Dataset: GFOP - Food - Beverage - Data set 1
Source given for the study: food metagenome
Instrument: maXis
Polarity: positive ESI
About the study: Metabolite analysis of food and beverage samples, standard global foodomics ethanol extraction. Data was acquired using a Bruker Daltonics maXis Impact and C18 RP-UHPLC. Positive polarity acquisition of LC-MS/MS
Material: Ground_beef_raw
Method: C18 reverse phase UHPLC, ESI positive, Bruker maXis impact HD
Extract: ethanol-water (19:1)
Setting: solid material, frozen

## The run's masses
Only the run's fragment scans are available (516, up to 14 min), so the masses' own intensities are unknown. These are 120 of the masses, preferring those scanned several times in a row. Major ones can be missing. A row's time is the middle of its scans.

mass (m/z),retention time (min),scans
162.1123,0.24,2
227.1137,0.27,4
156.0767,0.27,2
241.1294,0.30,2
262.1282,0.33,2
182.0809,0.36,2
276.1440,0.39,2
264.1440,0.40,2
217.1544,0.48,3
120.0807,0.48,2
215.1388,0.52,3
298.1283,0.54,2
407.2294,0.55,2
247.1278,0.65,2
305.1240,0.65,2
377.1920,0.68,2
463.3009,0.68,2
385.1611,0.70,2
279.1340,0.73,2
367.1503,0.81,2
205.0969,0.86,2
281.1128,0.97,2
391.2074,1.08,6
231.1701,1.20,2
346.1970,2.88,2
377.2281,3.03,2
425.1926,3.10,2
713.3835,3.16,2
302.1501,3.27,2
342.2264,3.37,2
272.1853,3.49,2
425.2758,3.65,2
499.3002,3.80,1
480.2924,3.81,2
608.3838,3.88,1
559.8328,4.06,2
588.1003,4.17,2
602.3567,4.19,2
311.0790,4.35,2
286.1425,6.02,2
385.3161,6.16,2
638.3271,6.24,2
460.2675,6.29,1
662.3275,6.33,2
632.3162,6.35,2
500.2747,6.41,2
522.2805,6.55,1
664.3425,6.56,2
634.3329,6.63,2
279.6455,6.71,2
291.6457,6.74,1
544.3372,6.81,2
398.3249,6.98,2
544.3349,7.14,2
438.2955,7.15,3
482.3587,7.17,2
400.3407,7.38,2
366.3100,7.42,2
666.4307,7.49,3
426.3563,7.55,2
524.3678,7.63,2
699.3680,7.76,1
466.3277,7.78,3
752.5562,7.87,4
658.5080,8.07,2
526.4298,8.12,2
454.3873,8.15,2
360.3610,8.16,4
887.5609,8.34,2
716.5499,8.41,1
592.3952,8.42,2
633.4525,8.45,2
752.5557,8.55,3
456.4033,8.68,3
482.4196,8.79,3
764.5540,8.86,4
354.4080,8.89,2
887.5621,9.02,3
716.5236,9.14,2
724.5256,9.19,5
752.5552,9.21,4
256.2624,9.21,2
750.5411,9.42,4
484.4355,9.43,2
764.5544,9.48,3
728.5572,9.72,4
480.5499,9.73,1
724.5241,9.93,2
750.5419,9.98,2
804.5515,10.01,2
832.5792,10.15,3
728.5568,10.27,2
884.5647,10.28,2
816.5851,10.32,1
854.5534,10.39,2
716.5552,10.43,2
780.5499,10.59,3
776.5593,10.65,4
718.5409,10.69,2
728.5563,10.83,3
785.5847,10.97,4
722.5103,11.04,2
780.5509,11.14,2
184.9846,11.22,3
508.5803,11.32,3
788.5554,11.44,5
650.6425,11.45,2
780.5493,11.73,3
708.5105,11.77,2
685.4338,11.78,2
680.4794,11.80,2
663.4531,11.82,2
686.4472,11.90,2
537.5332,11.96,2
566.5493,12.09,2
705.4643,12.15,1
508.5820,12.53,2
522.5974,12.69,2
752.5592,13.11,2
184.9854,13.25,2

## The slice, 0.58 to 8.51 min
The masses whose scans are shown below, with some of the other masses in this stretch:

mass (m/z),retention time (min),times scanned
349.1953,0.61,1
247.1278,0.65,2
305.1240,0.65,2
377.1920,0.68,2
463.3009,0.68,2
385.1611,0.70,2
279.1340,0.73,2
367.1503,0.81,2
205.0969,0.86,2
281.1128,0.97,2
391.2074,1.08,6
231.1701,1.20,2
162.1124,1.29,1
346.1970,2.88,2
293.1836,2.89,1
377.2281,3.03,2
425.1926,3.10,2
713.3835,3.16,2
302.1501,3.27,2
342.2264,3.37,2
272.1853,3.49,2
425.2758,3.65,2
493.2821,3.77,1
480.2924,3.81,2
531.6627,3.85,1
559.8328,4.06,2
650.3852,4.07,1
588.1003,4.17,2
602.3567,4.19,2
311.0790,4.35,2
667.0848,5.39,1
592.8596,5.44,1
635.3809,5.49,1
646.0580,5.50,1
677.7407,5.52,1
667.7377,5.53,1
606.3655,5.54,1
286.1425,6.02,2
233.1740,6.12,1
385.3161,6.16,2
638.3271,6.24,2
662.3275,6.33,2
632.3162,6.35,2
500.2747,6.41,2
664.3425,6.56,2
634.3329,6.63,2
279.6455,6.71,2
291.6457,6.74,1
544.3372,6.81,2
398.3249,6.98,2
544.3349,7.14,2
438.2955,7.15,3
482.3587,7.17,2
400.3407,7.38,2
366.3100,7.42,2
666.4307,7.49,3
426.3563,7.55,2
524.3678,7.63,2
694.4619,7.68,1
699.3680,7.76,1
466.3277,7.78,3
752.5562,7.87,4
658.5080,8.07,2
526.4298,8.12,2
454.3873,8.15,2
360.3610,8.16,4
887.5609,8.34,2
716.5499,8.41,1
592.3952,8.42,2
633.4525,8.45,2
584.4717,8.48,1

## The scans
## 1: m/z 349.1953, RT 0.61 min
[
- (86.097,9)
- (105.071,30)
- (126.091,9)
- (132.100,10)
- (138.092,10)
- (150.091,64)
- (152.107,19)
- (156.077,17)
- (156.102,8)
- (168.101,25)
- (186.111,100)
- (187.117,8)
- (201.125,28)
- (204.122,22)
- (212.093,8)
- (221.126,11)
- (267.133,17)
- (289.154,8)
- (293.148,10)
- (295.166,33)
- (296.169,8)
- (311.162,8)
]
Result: Losses from the precursor: 3 H2O to 295.166. C15H29N2O7+; most likely C15H28N2O7 as [M+H]+. No structure assigned.

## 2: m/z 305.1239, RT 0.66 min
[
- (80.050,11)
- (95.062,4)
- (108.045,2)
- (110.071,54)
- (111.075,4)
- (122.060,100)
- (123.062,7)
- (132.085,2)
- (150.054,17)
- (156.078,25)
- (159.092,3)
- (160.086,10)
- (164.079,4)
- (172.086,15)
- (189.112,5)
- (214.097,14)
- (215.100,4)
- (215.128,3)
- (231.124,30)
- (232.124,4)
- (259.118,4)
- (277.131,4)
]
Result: Losses from the precursor: C2H2O3 to 231.124. C14H17N4O4+; most likely C14H16N4O4 as [M+H]+. No structure assigned. Class: Carboxylic acids and derivatives.
Structure candidates for C14H16N4O4 [M+H]+, most likely first: O=Cc1cccn1CCC(=O)NC(Cc1cnc[nH]1)C(=O)O (in silico): 0.14; CC(=O)c1cccn1CC(=O)NC(Cc1cnc[nH]1)C(=O)O (in silico): 0.03; not listed: 0.83

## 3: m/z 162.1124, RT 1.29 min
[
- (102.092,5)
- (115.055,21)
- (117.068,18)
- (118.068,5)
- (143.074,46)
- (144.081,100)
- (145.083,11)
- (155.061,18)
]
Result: Best ion formula, uncertain: C7H16NO3+. This ion alone may not settle the call. Some main peaks are unassigned, so the spectrum may be mixed.

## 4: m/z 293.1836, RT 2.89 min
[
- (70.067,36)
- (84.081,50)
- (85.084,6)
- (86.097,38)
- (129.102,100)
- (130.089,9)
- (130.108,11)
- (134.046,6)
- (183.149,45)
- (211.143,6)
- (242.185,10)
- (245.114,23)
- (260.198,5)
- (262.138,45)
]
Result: Best ion formula, uncertain: C16H25N2O3+. The call may need more than this one scan.

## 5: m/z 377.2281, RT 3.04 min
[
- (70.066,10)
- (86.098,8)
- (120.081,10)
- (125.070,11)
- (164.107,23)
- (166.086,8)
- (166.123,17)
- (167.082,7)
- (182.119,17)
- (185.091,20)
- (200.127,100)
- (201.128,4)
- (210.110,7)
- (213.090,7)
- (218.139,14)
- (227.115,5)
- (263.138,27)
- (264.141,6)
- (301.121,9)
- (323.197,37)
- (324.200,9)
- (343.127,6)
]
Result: Losses from the precursor: 3 H2O to 323.197. C17H33N2O7+; most likely C17H32N2O7 as [M+H]+. No structure assigned.

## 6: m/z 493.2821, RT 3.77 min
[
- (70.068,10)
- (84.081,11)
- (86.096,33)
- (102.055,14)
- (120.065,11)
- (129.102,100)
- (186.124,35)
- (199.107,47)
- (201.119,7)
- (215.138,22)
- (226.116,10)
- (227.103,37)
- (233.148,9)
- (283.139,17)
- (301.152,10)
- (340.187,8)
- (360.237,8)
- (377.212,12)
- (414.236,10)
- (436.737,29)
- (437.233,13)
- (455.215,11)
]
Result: Best ion formula, uncertain: C28H37N4O4+. The call may need more than this one scan.
Structure candidates for C28H36N4O4 [M+H]+, most likely first: O=C1C2c3cc(ccc3OC2c2ccc(O)cc2)C2CC(O)=NCCCN1CCCCNCCCN2: 0.22; O=C1CC2NCCCNCCCCN(CCCN1)C(=O)C=Cc1ccc(O)c(c1)Oc1ccc2cc1: 0.04; not listed: 0.74

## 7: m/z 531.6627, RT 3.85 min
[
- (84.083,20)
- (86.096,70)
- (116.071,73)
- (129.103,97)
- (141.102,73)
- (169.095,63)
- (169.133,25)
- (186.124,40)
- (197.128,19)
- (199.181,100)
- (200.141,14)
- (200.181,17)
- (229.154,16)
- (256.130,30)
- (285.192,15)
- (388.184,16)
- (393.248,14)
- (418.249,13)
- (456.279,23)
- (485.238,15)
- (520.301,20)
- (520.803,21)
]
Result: Fragments with one fitting formula: 116.071 C5H10NO2+, 86.096 C5H12N+. No confident formula. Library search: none.

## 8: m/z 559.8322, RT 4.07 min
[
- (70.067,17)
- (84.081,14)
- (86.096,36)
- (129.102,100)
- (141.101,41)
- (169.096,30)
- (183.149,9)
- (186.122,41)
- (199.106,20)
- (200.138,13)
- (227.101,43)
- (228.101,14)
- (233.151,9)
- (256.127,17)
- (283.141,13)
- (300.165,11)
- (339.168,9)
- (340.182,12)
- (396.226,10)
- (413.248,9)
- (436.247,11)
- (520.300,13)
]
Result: Fragments with one fitting formula: 86.096 C5H12N+, 84.081 C5H10N+. No confident formula. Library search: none.

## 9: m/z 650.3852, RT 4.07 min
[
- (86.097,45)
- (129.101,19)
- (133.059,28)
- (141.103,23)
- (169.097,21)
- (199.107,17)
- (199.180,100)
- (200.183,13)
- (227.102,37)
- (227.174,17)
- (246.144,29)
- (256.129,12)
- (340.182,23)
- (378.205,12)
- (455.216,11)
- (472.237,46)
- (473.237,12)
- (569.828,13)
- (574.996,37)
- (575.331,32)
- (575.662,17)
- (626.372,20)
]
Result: Best ion formula, uncertain: C29H53N7NaO8+. This ion alone may not settle the call.

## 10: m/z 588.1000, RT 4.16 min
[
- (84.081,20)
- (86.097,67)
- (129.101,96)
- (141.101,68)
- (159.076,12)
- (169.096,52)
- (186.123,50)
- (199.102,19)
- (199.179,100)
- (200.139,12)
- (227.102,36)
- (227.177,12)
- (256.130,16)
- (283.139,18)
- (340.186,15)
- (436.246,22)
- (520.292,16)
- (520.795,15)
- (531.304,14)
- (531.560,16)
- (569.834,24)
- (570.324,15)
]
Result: Fragments with one fitting formula: 86.097 C5H12N+, 84.081 C5H10N+. No confident formula. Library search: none.

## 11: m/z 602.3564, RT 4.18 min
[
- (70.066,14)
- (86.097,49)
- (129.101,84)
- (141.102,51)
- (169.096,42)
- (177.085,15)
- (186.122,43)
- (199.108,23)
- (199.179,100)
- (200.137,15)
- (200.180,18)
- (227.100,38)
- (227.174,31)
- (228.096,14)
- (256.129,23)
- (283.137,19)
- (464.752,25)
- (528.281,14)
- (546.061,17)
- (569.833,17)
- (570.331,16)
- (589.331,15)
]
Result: Losses from the precursor: CH4O to 570.331. Fragments with one fitting formula: 86.097 C5H12N+, 70.066 C4H8N+. No confident formula. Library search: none.

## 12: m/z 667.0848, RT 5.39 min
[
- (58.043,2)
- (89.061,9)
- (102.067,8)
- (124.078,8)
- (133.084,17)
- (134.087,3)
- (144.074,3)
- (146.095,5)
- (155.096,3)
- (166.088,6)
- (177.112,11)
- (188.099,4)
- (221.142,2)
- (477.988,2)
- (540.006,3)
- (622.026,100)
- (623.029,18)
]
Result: Losses from the precursor: C2H7N to 622.026. Fragments with one fitting formula: 89.061 C4H9O2+. No confident formula. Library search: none.

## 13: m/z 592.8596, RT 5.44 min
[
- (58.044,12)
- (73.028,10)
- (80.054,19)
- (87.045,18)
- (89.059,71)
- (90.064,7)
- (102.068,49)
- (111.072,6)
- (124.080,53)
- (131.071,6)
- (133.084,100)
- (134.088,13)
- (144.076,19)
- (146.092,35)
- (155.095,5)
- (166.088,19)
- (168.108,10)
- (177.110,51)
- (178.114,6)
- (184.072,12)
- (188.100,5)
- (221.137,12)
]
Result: Fragments with one fitting formula: 89.059 C4H9O2+, 87.045 C4H7O2+, 73.028 C3H5O2+. No confident formula. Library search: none.

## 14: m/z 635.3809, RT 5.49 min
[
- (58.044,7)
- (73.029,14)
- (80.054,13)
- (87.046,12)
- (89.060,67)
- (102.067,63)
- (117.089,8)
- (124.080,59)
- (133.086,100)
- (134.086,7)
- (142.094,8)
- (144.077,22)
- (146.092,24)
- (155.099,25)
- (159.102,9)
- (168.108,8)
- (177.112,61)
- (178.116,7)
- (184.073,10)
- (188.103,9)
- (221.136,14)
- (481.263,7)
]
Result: Fragments with one fitting formula: 89.060 C4H9O2+, 73.029 C3H5O2+. No confident formula. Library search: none.

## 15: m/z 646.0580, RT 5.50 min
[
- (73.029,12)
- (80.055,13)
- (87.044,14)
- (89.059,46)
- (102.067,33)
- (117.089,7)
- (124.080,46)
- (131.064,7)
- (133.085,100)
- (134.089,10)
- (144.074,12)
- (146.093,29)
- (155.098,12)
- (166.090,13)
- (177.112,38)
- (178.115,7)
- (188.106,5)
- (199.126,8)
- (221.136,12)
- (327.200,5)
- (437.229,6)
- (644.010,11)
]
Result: Fragments with one fitting formula: 89.059 C4H9O2+, 87.044 C4H7O2+, 73.029 C3H5O2+. No confident formula. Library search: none.

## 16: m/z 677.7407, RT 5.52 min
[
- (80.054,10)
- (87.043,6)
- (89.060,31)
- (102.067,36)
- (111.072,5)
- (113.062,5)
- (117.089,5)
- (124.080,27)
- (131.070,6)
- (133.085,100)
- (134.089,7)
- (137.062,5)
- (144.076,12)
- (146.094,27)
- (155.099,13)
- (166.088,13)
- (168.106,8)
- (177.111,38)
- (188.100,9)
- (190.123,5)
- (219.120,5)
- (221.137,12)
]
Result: Fragments with one fitting formula: 89.060 C4H9O2+, 87.043 C4H7O2+. No confident formula. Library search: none.

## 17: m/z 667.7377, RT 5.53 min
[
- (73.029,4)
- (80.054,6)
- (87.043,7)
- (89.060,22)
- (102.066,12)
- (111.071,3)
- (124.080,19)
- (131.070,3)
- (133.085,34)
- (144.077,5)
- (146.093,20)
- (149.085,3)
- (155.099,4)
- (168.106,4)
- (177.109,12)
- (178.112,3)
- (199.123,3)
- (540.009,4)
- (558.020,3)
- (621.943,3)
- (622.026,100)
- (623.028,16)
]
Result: Fragments with one fitting formula: 89.060 C4H9O2+, 87.043 C4H7O2+. No confident formula. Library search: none.

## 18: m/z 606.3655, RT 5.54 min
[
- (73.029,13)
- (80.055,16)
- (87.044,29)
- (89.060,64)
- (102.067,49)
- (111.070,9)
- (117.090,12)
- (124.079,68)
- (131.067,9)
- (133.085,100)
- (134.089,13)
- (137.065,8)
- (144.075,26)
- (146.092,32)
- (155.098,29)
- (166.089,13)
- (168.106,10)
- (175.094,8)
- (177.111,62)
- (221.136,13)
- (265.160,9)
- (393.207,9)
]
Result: Best ion formula, uncertain: C26H56NO14+. The call may need more than this one scan.

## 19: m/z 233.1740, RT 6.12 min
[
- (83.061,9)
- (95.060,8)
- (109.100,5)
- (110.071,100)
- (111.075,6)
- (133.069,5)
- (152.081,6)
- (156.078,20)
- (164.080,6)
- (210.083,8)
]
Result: Fragments with one fitting formula: 83.061 C4H7N2+. Candidate ion formulas, none certain: C12H25O4+ 0.26. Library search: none.

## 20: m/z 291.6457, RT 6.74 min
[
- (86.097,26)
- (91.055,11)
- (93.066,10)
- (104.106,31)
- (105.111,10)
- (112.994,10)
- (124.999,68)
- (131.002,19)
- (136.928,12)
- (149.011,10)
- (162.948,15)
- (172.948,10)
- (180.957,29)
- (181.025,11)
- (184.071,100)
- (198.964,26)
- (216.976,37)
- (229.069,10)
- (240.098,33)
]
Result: Fragments with one fitting formula: 86.097 C5H12N+. No confident formula. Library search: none.

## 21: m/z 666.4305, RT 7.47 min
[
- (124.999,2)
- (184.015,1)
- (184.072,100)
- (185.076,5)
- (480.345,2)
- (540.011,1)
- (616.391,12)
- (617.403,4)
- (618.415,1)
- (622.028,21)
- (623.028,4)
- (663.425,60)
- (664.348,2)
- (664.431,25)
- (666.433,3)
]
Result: A weak lead: PC 25:1;O2, C33H64NO10P, [M+H]+.

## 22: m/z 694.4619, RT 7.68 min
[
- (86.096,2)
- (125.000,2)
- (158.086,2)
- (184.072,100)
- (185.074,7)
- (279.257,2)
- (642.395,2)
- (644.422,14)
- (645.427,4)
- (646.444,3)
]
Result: Probably PC 27:1;O2, C35H68NO10P, as [M+H]+.

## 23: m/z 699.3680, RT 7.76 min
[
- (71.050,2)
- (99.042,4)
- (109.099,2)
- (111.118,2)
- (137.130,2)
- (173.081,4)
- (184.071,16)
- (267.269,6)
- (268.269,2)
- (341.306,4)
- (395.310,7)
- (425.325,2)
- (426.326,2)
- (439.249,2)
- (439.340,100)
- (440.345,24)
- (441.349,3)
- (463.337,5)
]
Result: A weak lead: PI 23:1;O, C32H59O14P, [M+H]+. A better scan would help confirm this.

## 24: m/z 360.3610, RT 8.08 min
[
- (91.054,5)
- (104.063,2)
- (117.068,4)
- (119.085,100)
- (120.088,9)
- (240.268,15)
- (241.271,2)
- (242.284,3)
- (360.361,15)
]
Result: Composition C25H46N+; not identified further. Class: Benzene and substituted derivatives. A better scan would help confirm this.

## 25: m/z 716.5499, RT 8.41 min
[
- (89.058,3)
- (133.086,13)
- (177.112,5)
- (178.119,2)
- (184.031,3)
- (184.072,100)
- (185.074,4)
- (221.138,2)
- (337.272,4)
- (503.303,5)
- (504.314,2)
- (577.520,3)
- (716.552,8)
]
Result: C40H79NO7P+; most likely C40H78NO7P as [M+H]+. No structure assigned. Class: Glycerophospholipids.

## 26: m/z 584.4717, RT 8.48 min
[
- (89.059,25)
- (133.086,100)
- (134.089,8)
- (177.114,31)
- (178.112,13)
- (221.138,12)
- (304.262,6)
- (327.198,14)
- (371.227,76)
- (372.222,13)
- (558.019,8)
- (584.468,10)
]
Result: Composition C30H66NO9+; not identified further. Class: Organooxygen compounds.

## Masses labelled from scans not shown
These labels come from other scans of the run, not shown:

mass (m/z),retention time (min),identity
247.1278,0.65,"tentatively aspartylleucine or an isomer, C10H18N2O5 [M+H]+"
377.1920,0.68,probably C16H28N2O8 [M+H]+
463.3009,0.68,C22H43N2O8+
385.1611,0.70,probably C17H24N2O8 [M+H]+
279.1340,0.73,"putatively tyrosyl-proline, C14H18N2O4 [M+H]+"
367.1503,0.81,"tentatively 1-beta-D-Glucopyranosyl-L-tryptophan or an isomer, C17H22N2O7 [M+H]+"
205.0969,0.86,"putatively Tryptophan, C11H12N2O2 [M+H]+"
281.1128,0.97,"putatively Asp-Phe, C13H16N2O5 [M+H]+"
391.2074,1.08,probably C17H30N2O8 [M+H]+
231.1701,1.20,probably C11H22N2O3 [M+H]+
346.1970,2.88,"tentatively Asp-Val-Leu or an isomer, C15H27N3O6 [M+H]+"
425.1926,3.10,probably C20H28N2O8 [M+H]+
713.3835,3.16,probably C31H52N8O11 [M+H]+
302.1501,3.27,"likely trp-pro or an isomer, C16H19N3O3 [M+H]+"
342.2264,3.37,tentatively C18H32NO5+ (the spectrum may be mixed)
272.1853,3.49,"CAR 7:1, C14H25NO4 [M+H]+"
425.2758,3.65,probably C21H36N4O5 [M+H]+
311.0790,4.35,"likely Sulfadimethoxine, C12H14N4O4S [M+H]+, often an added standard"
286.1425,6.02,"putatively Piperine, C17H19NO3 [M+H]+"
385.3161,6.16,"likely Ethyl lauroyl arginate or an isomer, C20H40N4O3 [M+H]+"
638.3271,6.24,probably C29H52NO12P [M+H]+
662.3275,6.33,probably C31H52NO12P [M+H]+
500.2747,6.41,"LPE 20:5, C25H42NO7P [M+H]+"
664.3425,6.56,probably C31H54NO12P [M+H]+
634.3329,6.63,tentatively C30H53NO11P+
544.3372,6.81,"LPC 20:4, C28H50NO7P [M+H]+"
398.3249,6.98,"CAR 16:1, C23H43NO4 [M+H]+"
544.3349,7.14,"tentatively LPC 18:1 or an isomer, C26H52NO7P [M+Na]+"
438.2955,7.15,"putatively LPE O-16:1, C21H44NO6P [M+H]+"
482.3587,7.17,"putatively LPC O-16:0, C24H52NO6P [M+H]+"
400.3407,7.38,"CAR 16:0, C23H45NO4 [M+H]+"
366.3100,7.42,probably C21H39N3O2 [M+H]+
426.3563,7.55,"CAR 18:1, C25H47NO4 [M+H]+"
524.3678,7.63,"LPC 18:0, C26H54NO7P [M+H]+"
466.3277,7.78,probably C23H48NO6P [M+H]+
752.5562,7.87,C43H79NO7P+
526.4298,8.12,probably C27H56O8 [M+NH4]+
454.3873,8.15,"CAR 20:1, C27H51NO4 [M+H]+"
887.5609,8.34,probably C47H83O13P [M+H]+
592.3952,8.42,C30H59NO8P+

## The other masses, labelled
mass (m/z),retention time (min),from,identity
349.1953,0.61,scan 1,probably C15H28N2O7 [M+H]+
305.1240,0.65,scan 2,probably C14H16N4O4 [M+H]+
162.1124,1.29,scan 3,tentatively C7H16NO3+ (the spectrum may be mixed)
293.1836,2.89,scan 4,tentatively C16H25N2O3+
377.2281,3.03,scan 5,probably C17H32N2O7 [M+H]+
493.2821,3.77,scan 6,tentatively C28H37N4O4+
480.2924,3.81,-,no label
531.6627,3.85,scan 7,no label
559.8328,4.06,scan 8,no label
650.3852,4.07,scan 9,tentatively C29H53N7NaO8+
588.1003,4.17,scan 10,no label
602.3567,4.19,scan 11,no label
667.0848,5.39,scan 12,no label
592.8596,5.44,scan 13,no label
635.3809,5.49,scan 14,no label
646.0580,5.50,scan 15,no label
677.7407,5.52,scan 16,no label
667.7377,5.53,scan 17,no label
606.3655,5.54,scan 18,tentatively C26H56NO14+
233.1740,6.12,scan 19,no label
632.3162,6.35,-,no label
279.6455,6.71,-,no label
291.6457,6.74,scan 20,no label
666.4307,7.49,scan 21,"tentatively PC 25:1;O2, C33H64NO10P [M+H]+"
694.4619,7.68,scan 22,"likely PC 27:1;O2, C35H68NO10P [M+H]+"
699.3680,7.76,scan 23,"tentatively PI 23:1;O, C32H59O14P [M+H]+"
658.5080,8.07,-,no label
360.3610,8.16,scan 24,probably C25H46N+
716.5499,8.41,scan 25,"probably C40H78NO7P [M+H]+, in a PEG-type series, so probably a contaminant"
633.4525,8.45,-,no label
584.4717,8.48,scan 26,"C30H66NO9+, in a PEG-type series, so probably a contaminant"